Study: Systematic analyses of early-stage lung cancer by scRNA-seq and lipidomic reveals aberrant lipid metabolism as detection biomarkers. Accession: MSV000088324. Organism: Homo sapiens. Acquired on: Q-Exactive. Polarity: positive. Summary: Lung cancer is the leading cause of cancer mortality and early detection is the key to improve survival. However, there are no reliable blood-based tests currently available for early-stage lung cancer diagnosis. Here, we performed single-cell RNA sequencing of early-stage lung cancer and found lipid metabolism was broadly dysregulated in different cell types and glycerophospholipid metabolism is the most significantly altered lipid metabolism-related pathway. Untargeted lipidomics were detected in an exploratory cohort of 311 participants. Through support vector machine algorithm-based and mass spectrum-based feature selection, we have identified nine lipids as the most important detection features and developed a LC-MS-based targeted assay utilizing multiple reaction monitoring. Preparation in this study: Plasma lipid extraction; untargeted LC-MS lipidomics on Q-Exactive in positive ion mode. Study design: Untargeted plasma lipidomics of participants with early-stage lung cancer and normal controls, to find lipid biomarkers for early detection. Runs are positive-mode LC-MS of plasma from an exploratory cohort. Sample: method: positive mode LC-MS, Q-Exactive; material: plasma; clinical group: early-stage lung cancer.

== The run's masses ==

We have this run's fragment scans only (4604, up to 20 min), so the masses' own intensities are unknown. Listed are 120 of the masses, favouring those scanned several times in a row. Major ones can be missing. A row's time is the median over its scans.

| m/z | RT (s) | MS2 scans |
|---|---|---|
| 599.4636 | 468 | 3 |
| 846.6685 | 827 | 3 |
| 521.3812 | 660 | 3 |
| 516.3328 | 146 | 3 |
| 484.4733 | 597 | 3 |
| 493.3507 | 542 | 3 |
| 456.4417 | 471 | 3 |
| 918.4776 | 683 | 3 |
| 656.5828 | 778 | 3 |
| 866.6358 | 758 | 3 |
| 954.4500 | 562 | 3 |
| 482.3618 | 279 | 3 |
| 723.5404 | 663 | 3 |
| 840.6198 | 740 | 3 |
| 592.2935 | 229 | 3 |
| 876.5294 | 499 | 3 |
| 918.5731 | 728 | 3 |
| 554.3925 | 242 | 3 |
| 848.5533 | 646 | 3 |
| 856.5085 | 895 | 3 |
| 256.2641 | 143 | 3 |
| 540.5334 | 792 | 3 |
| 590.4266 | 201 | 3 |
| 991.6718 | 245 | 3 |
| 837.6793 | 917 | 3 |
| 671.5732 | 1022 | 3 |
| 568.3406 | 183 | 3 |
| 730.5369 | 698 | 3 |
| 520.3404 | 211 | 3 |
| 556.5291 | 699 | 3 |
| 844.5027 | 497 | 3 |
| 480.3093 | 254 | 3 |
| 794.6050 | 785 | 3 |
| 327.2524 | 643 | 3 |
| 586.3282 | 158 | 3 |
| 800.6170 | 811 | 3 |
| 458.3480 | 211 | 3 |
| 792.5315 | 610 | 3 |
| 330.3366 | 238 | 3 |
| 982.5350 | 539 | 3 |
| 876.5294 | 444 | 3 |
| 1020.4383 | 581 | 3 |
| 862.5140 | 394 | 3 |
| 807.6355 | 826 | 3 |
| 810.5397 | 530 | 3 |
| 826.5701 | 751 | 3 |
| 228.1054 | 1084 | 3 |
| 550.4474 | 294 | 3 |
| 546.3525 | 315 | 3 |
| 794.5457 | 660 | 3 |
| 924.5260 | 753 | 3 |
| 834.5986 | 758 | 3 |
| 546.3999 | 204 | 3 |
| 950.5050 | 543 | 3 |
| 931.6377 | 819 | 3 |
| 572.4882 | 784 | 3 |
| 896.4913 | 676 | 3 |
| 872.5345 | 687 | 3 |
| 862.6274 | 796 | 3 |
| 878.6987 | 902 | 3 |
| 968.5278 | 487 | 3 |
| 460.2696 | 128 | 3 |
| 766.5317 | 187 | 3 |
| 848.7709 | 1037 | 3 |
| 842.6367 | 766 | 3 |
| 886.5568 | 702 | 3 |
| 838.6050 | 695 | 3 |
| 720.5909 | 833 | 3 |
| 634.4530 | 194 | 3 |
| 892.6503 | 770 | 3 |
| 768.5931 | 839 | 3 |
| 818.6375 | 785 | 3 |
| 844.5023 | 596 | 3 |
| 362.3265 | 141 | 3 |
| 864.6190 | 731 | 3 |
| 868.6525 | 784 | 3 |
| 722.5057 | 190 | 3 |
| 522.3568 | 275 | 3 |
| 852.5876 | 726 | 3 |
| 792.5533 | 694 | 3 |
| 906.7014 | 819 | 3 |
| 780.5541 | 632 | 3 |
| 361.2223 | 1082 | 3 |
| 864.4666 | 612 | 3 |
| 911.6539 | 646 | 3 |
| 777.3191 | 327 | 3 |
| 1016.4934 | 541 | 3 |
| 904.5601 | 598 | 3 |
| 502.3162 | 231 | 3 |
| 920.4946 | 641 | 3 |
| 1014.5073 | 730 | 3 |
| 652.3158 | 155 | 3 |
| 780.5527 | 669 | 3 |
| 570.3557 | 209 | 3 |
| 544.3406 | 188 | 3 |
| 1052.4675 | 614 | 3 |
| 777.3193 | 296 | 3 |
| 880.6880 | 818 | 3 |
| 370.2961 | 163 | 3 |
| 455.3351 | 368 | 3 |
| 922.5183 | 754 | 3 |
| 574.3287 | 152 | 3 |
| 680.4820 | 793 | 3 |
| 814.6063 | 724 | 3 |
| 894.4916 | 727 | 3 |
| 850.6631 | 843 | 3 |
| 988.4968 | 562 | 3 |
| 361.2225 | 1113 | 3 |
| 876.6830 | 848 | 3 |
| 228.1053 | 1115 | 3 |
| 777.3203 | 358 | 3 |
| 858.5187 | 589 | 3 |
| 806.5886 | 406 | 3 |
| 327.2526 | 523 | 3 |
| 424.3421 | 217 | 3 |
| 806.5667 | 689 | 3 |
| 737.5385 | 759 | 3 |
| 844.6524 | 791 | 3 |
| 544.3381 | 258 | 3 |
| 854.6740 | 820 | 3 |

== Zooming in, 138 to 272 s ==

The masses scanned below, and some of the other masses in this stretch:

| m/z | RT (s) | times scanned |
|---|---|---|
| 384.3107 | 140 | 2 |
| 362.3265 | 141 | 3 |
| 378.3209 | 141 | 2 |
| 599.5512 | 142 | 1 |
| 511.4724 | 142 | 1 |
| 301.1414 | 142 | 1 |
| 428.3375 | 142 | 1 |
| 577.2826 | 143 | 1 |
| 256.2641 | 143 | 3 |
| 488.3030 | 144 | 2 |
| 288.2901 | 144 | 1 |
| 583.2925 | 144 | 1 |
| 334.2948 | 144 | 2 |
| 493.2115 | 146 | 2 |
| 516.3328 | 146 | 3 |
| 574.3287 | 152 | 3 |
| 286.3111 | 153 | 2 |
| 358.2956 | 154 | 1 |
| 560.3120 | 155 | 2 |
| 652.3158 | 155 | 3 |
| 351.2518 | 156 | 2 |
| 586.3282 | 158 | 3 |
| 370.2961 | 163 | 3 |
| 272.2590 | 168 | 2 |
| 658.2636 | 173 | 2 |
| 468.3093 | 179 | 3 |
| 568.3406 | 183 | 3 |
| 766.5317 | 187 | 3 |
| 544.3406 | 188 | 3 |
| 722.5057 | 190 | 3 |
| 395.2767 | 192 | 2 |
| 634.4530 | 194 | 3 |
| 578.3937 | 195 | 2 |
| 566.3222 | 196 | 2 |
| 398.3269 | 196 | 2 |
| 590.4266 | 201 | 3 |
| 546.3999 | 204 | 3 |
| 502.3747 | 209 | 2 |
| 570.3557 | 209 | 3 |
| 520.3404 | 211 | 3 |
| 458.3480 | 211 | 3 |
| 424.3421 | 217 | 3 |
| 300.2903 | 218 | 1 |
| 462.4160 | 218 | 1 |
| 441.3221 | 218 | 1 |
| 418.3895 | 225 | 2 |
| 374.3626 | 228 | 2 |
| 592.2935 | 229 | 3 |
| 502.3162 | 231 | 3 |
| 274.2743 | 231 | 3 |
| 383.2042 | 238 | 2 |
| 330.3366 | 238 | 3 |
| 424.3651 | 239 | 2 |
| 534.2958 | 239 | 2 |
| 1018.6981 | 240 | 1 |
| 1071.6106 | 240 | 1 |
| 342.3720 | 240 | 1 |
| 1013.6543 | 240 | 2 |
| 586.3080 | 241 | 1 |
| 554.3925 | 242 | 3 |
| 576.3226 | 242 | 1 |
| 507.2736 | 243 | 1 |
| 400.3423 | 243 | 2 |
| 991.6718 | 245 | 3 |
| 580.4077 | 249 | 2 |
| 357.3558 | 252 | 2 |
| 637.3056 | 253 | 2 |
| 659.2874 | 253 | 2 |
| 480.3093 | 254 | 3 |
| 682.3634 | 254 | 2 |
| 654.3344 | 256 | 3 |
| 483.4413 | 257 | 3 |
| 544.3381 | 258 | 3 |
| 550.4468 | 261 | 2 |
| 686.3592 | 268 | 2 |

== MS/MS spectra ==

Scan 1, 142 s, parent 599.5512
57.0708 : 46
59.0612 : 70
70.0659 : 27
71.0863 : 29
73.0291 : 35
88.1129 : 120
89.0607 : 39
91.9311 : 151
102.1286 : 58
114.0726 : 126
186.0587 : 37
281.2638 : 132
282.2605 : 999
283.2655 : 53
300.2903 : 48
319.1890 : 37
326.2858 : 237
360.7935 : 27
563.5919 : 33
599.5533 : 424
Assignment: By mass alone: 102.1286 C6H16N+, 88.1129 C5H14N+, 59.0612 C2H7N2+. No formula scored well. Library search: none.

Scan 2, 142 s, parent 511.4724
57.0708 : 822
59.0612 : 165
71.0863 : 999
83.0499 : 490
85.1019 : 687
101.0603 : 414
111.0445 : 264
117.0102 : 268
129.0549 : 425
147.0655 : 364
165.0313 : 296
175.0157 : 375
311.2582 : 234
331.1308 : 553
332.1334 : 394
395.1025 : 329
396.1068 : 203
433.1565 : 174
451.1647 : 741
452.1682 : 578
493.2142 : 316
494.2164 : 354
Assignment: Ion formula C32H63O4+; adduct and structure open. Much of the strong signal is not assigned to this ion.

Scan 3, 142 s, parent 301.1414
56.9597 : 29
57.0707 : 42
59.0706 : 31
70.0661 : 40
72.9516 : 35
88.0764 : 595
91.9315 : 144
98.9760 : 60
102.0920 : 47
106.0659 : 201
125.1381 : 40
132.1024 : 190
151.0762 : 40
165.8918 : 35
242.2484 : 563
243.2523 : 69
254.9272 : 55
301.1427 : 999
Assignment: By mass alone: 106.0659 C7H8N+, 88.0764 C4H10NO+, 70.0661 C4H8N+, 57.0707 C4H9+. No formula scored well. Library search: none.

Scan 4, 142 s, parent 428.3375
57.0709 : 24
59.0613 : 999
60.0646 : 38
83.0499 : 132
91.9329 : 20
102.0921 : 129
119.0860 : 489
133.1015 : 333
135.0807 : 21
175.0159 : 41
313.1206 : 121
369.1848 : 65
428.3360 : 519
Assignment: Best ion formula, uncertain: C22H47NNaO5+. Another ion of the same compound would help confirm this.

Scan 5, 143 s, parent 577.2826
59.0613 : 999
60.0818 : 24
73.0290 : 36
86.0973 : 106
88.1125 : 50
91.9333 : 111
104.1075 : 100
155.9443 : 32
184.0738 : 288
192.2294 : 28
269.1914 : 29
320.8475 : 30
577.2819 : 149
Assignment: By mass alone: 104.1075 C5H14NO+, 88.1125 C5H14N+, 86.0973 C5H12N+, 59.0613 C2H7N2+. No formula scored well. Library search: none.

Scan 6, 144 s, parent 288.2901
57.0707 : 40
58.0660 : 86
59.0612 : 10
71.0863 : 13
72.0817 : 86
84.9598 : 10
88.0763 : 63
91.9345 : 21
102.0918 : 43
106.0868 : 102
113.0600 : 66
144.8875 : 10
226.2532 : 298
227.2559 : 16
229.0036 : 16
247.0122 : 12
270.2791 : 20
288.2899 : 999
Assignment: Ion C17H38NO2+, likely [M+H]+ of C17H37NO2; structure open. (p = 0.74).
Fragment ions: 288.2899 = precursor | 270.2791 = C17H36NO+ (loss of H2O) | 226.2532 = C15H32N+ (loss of C2H6O2) | 106.0868 = C4H12NO2+ | 102.0918 = C5H12NO+ | 88.0763 = C4H10NO+ | 72.0817 = C4H10N+ | 71.0863 = C5H11+ | 58.0660 = C3H8N+ | 57.0707 = C4H9+

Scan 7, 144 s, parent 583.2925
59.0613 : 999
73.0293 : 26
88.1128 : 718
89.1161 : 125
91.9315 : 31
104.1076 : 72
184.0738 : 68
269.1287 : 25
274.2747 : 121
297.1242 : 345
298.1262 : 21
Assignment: By mass alone: 104.1076 C5H14NO+, 88.1128 C5H14N+, 59.0613 C2H7N2+. No formula scored well. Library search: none.

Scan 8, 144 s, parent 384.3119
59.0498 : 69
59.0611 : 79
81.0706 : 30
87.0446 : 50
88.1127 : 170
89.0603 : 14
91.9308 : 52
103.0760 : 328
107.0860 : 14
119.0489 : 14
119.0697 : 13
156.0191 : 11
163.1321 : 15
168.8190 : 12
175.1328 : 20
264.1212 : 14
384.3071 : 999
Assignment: Best ion formula, uncertain: C20H43NNaO4+. Another ion of the same compound would help confirm this. (p = 0.52).
Fragment ions: 384.3071 = precursor | 175.1328 = C9H19O3+ | 119.0697 = C5H11O3+ | 107.0860 = C8H11+ | 103.0760 = C5H11O2+ | 88.1127 = C5H14N+ | 87.0446 = C4H7O2+ | 81.0706 = C6H9+ | 59.0498 = C3H7O+

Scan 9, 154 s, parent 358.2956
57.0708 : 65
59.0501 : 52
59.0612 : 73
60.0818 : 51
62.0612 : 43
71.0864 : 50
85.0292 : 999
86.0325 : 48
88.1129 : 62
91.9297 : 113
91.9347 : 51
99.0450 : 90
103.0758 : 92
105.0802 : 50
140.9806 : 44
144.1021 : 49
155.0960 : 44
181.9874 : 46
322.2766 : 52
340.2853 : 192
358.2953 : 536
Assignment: Best ion formula, uncertain: C20H40NO4+. (p = 0.75). Likely class: Fatty Acyls.
Fragment ions: 358.2953 = precursor | 340.2853 = C20H38NO3+ (loss of H2O) | 322.2766 = C20H36NO2+ (loss of 2 H2O) | 144.1021 = C7H14NO2+ | 103.0758 = C5H11O2+ | 99.0450 = C5H7O2+ | 88.1129 = C5H14N+ | 85.0292 = C4H5O2+ | 71.0864 = C5H11+ | 62.0612 = C2H8NO+ | 60.0818 = C3H10N+ | 59.0501 = C3H7O+ | 57.0708 = C4H9+

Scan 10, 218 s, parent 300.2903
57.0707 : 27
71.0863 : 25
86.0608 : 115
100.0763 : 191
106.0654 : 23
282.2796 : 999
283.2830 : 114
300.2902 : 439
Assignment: Tentatively the lipid SPB 18:1;O2 (C18H37NO2, [M+H]+). (p = 0.58).
Fragment ions: 300.2902 = precursor | 282.2796 = C18H36NO+ (loss of H2O) | 100.0763 = C5H10NO+ | 86.0608 = C4H8NO+

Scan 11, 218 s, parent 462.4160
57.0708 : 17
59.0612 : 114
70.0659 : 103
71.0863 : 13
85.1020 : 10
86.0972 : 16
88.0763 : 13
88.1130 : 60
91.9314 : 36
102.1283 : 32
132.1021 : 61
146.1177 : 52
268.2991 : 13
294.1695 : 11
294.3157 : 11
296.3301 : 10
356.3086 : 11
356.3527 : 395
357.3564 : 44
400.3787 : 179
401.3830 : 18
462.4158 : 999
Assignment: Best ion formula, uncertain: C26H56NO5+. (p = 0.57).
Fragment ions: 462.4158 = precursor | 400.3787 = C24H50NO3+ (loss of C2H6O2) | 356.3527 = C22H46NO2+ | 146.1177 = C7H16NO2+ | 132.1021 = C6H14NO2+ | 102.1283 = C6H16N+ | 88.1130 = C5H14N+ | 70.0659 = C4H8N+ | 57.0708 = C4H9+
Possible structures for C26H55NO5 [M+H]+ (probability): CCCCCCCCCCCCCCCCN(CCOCCO)CCOCCOCCO (in silico) (0.22) | not listed (0.78)

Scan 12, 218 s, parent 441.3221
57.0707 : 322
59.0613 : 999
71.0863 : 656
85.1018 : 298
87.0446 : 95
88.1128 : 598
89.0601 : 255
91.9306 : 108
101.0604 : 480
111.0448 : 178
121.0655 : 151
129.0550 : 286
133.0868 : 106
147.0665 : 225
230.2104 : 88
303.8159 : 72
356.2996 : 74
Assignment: Ion formula C25H45O6+; adduct and structure open. This scan alone may not settle the call. (p = 0.97).
Fragment ions: 147.0665 = C6H11O4+ | 129.0550 = C6H9O3+ | 121.0655 = C8H9O+ | 111.0448 = C6H7O2+ | 101.0604 = C5H9O2+ | 87.0446 = C4H7O2+ | 85.1018 = C6H13+ | 71.0863 = C5H11+ | 57.0707 = C4H9+

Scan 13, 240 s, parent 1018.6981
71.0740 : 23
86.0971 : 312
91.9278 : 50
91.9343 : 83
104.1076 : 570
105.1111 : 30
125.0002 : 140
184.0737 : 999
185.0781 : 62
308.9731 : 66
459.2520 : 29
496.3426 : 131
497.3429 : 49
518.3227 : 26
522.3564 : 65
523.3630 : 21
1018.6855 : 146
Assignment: By mass alone: 104.1076 C5H14NO+, 86.0971 C5H12N+. Possible markers: 104.1076 (choline). No formula scored well. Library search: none.

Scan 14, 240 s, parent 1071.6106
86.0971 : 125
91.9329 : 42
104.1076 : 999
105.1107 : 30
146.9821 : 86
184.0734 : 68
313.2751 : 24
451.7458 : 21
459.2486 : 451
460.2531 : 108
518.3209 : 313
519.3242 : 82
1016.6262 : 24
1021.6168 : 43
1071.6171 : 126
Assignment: By mass alone: 104.1076 C5H14NO+, 86.0971 C5H12N+. Possible markers: 104.1076 (choline). No formula scored well. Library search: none.

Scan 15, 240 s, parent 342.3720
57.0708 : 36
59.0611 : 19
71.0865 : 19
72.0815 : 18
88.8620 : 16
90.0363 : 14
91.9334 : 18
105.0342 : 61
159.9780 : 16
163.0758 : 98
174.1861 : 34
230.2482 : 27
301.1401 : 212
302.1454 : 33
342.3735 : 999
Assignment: By mass alone: 174.1861 C10H24NO+, 72.0815 C4H10N+, 71.0865 C5H11+, 59.0611 C2H7N2+, 57.0708 C4H9+. No formula scored well. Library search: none.

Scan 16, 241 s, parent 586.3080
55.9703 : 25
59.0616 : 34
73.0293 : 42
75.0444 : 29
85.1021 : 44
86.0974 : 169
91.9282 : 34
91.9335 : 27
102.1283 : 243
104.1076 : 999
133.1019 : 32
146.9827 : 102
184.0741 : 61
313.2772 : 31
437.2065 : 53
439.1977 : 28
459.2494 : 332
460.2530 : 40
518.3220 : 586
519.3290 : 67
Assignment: By mass alone: 104.1076 C5H14NO+, 102.1283 C6H16N+, 86.0974 C5H12N+. Possible markers: 104.1076 (choline). No formula scored well. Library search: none.

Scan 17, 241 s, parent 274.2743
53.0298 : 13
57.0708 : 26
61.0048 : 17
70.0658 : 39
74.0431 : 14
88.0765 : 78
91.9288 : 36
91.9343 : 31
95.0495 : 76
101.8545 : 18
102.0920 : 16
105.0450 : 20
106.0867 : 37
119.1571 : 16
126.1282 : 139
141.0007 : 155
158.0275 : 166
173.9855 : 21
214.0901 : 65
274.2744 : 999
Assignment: Ion formula C16H36NO2+; adduct and structure open.

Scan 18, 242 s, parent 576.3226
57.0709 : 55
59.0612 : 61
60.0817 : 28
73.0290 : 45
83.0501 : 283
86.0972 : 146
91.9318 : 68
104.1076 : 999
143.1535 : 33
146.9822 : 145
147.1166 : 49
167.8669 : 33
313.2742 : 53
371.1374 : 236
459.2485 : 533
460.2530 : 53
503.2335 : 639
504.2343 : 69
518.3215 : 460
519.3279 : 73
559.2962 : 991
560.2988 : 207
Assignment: Losses from the precursor: NH3 to 559.2962. By mass alone: 104.1076 C5H14NO+, 86.0972 C5H12N+, 59.0612 C2H7N2+, 57.0709 C4H9+. Possible markers: 104.1076 (choline). Candidate ion formulas, none certain: C25H46N5O10+, score 0.13. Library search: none.

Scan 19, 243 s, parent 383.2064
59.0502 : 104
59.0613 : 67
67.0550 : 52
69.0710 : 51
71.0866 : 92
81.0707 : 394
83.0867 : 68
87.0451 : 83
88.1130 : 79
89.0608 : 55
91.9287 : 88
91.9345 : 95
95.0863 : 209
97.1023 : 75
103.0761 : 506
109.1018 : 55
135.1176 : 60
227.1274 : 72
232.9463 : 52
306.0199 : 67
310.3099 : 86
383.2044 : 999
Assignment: Likely Tributyl citrate, CCCCOC(=O)CC(O)(CC(=O)OCCCC)C(=O)OCCCC (C18H32O7, [M+Na]+). This scan alone may not settle the call. (p = 0.73).
Fragment ions: 383.2044 = precursor | 135.1176 = C10H15+ | 109.1018 = C8H13+ | 103.0761 = C5H11O2+ | 97.1023 = C7H13+ | 95.0863 = C7H11+ | 89.0608 = C4H9O2+ | 87.0451 = C4H7O2+ | 83.0867 = C6H11+ | 81.0707 = C6H9+ | 71.0866 = C5H11+ | 69.0710 = C5H9+ | 67.0550 = C5H7+ | 59.0502 = C3H7O+
Possible structures for C18H32O7 [M+Na]+ (probability): Tributyl citrate, CCCCOC(=O)CC(O)(CC(=O)OCCCC)C(=O)OCCCC (0.73) | not listed (0.27)

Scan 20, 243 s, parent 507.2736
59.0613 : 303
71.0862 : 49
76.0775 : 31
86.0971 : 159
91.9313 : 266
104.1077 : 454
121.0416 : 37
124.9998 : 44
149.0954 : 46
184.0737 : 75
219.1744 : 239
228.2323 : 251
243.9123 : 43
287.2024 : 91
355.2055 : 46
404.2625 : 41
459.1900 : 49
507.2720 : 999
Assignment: By mass alone: 104.1077 C5H14NO+, 86.0971 C5H12N+, 71.0862 C5H11+, 59.0613 C2H7N2+. Possible markers: 104.1077 (choline). No formula scored well. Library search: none.

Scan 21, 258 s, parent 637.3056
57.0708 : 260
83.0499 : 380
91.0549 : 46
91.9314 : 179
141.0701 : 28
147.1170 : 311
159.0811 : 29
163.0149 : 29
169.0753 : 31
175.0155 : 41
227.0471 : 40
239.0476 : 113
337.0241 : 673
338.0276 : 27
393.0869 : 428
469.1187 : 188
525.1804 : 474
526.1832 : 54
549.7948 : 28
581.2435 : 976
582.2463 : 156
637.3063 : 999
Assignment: Best ion formula, uncertain: C33H51O8P2+. (p = 0.77). Likely class: Organic phosphoric acids and derivatives.
Fragment ions: 637.3063 = precursor | 581.2435 = C29H43O8P2+ (loss of C4H8) | 525.1804 = C25H35O8P2+ | 469.1187 = C21H27O8P2+ | 393.0869 = C15H23O8P2+ | 239.0476 = C11H12O4P+ | 227.0471 = C10H12O4P+ | 175.0155 = C6H8O4P+ | 147.1170 = C11H15+ | 91.0549 = C7H7+ | 83.0499 = C5H7O+ | 57.0708 = C4H9+

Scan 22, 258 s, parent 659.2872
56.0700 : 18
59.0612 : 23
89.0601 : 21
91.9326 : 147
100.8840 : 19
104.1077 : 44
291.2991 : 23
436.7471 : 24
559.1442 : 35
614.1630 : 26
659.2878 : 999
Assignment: Best ion formula, uncertain: C33H50NaO8P2+. Another ion of the same compound would help confirm this.

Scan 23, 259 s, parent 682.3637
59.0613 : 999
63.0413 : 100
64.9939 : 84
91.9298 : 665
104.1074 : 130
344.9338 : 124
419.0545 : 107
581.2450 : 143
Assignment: By mass alone: 104.1074 C5H14NO+, 59.0613 C2H7N2+. No formula scored well. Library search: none.

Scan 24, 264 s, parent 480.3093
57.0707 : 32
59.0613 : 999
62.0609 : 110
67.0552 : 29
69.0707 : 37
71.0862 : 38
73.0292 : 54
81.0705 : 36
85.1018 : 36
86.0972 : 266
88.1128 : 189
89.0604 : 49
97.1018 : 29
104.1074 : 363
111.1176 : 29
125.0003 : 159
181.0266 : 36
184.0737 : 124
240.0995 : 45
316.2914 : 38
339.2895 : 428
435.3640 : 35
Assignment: Ion formula C23H47NO7P+; adduct and structure open. (p = 1.00). Likely class: Glycerophospholipids.
Fragment ions: 339.2895 = C21H39O3+ | 240.0995 = C8H19NO5P+ | 184.0737 = C5H15NO4P+ | 125.0003 = C2H6O4P+ | 104.1074 = C5H14NO+ | 89.0604 = C4H9O2+ | 88.1128 = C5H14N+ | 86.0972 = C5H12N+ | 73.0292 = C3H5O2+ | 62.0609 = C2H8NO+

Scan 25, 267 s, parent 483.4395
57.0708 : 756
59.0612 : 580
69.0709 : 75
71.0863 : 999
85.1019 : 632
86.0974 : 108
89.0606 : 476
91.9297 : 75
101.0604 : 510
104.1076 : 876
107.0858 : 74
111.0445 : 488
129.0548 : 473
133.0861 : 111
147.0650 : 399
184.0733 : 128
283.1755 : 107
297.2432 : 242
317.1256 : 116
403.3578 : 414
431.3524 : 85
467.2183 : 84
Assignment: By mass alone: 107.0858 C8H11+, 104.1076 C5H14NO+, 89.0606 C4H9O2+, 86.0974 C5H12N+, 85.1019 C6H13+, 71.0863 C5H11+, 69.0709 C5H9+, 59.0612 C2H7N2+, 57.0708 C4H9+. Possible markers: 104.1076 (choline), 89.0606 (polyethylene glycol unit). No formula scored well. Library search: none.

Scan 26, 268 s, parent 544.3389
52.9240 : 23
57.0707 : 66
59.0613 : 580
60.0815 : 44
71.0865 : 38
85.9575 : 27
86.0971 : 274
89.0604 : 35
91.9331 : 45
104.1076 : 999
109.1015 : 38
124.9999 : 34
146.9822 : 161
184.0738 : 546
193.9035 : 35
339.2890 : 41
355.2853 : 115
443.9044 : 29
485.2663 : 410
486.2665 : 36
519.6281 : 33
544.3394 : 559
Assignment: Ion C26H52NNaO7P+, likely [M+Na]+ of C26H52NO7P; structure open. (p = 0.77). Likely class: Glycerophospholipids.
Fragment ions: 544.3394 = precursor | 485.2663 = C23H43NaO7P+ (loss of C3H9N) | 146.9822 = C2H5NaO4P+ | 104.1076 = C5H14NO+ | 86.0971 = C5H12N+ | 60.0815 = C3H10N+ | 57.0707 = C4H9+

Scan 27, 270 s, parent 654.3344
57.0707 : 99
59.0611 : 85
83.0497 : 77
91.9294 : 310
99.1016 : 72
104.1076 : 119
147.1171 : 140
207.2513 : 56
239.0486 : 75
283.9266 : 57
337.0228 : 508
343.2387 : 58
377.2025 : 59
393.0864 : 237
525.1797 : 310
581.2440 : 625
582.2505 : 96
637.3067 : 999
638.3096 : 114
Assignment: [M+NH4]+ of C33H50O8P2; best candidate, uncertain: CC(C)(C)c1ccc(OP2(=O)OCC3(CO2)COP(=O)(Oc2ccc(C(C)(C)C)cc2C(C)(C)C)OC3)c(C(C)(C)C)c1. (p = 0.59).
Fragment ions: 637.3067 = C33H51O8P2+ (loss of NH3) | 581.2440 = C29H43O8P2+ (loss of C4H11N) | 525.1797 = C25H35O8P2+ | 393.0864 = C15H23O8P2+ | 377.2025 = C18H35O4P2+ | 147.1171 = C11H15+ | 83.0497 = C5H7O+ | 57.0707 = C4H9+
Possible structures for C33H50O8P2 [M+NH4]+ (probability): CC(C)(C)c1ccc(OP2(=O)OCC3(CO2)COP(=O)(Oc2ccc(C(C)(C)C)cc2C(C)(C)C)OC3)c(C(C)(C)C)c1 (0.59) | not listed (0.41)

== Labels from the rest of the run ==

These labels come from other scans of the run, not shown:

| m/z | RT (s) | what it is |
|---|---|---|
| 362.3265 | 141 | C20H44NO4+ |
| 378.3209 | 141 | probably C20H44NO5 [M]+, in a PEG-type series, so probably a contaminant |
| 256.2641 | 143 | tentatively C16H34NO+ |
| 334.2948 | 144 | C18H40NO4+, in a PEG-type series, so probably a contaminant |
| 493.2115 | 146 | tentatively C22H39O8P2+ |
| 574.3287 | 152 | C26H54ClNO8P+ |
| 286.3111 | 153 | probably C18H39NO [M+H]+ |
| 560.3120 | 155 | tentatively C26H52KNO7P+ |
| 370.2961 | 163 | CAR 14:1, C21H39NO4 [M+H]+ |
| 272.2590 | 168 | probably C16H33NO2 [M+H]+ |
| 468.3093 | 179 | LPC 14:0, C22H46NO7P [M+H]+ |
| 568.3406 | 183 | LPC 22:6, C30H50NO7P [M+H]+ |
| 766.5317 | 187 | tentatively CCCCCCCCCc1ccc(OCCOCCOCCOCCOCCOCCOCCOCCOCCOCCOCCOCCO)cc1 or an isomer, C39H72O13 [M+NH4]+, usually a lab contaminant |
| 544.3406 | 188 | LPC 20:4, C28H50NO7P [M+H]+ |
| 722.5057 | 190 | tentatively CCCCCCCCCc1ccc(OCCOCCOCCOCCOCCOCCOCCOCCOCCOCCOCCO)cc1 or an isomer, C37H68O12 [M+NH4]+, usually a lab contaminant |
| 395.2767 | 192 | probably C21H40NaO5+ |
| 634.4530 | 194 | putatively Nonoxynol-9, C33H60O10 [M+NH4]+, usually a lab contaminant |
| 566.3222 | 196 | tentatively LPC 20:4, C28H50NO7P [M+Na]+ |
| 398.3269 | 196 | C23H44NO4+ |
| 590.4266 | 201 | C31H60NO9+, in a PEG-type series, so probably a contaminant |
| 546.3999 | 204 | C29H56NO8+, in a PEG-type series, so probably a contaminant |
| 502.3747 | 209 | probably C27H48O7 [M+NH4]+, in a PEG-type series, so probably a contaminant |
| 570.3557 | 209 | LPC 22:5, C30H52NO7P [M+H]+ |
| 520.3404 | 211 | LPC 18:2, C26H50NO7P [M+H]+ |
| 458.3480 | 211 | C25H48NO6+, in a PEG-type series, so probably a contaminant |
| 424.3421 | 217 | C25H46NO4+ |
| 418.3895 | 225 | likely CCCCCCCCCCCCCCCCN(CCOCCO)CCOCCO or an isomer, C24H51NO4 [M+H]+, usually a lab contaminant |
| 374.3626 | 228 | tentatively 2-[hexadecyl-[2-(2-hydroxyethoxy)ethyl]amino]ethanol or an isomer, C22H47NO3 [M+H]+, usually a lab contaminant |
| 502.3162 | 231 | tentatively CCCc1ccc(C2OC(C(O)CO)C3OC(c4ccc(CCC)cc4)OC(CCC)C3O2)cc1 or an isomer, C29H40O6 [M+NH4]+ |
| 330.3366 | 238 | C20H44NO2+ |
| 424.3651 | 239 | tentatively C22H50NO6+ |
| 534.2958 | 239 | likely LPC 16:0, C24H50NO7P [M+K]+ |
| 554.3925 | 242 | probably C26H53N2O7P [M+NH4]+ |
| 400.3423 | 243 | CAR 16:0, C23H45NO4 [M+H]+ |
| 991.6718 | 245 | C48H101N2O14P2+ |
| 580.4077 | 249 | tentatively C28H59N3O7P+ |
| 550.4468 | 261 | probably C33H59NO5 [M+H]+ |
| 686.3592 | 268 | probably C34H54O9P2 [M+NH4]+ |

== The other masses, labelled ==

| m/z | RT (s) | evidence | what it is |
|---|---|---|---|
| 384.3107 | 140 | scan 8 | tentatively C20H43NNaO4+ |
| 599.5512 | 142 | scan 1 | unlabelled |
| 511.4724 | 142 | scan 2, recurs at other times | probably C32H63O4+ (the spectrum may be mixed) (perhaps background, or a peak's tail) |
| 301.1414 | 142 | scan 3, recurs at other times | unlabelled (perhaps background, or a peak's tail) |
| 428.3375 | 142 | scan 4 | tentatively C22H47NNaO5+ |
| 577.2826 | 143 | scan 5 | unlabelled |
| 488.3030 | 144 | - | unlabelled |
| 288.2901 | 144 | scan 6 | probably C17H37NO2 [M+H]+ |
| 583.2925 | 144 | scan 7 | unlabelled |
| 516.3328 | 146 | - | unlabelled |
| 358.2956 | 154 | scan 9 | tentatively C20H40NO4+ |
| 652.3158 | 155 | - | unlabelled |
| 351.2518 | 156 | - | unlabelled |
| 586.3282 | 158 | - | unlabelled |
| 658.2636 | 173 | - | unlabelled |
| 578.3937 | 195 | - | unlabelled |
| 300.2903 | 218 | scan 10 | tentatively SPB 18:1;O2, C18H37NO2 [M+H]+ |
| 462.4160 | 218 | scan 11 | tentatively C26H56NO5+ |
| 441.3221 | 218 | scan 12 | probably C25H45O6+ |
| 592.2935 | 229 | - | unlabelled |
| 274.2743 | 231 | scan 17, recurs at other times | probably C16H36NO2+ (perhaps background, or a peak's tail) |
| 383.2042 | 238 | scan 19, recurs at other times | likely Tributyl citrate, C18H32O7 [M+Na]+, usually a lab contaminant (perhaps background, or a peak's tail) |
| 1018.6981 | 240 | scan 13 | unlabelled |
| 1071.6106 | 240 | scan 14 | unlabelled |
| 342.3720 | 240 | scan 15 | unlabelled |
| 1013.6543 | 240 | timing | probably [2M+Na]+ of the molecule that gives 534.2958 (likely LPC 16:0) |
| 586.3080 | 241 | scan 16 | unlabelled |
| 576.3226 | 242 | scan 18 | unlabelled |
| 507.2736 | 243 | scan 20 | unlabelled |
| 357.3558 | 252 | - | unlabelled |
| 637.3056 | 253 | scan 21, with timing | probably [M+H]+ of the molecule that gives 654.3344 (C33H50O8P2), usually a lab contaminant |
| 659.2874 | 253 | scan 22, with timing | probably [M+Na]+ of the molecule that gives 654.3344 (C33H50O8P2), usually a lab contaminant |
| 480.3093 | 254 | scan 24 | C23H47NO7P+ |
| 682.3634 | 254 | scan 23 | unlabelled |
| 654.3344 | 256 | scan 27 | tentatively CC(C)(C)c1ccc(OP2(=O)OCC3(CO2)COP(=O)(Oc2ccc(C(C)(C)C)cc2C(C)(C)C)OC3)c(C(C)(C)C)c1, C33H50O8P2 [M+NH4]+, usually a lab contaminant |
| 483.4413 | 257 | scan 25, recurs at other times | unlabelled (perhaps background, or a peak's tail) |
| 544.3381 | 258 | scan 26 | probably C26H52NO7P [M+Na]+ |

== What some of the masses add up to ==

- At 239 s, 2 masses probably come from one molecule, likely LPC 16:0 (C24H50NO7P): 534.2958 [M+K]+ and 1013.6543 [2M+Na]+.
- At 256 s, 3 masses probably come from one molecule, tentatively CC(C)(C)c1ccc(OP2(=O)OCC3(CO2)COP(=O)(Oc2ccc(C(C)(C)C)cc2C(C)(C)C)OC3)c(C(C)(C)C)c1 (C33H50O8P2), usually a lab contaminant: 654.3344 [M+NH4]+, 637.3056 [M+H]+ and 659.2874 [M+Na]+.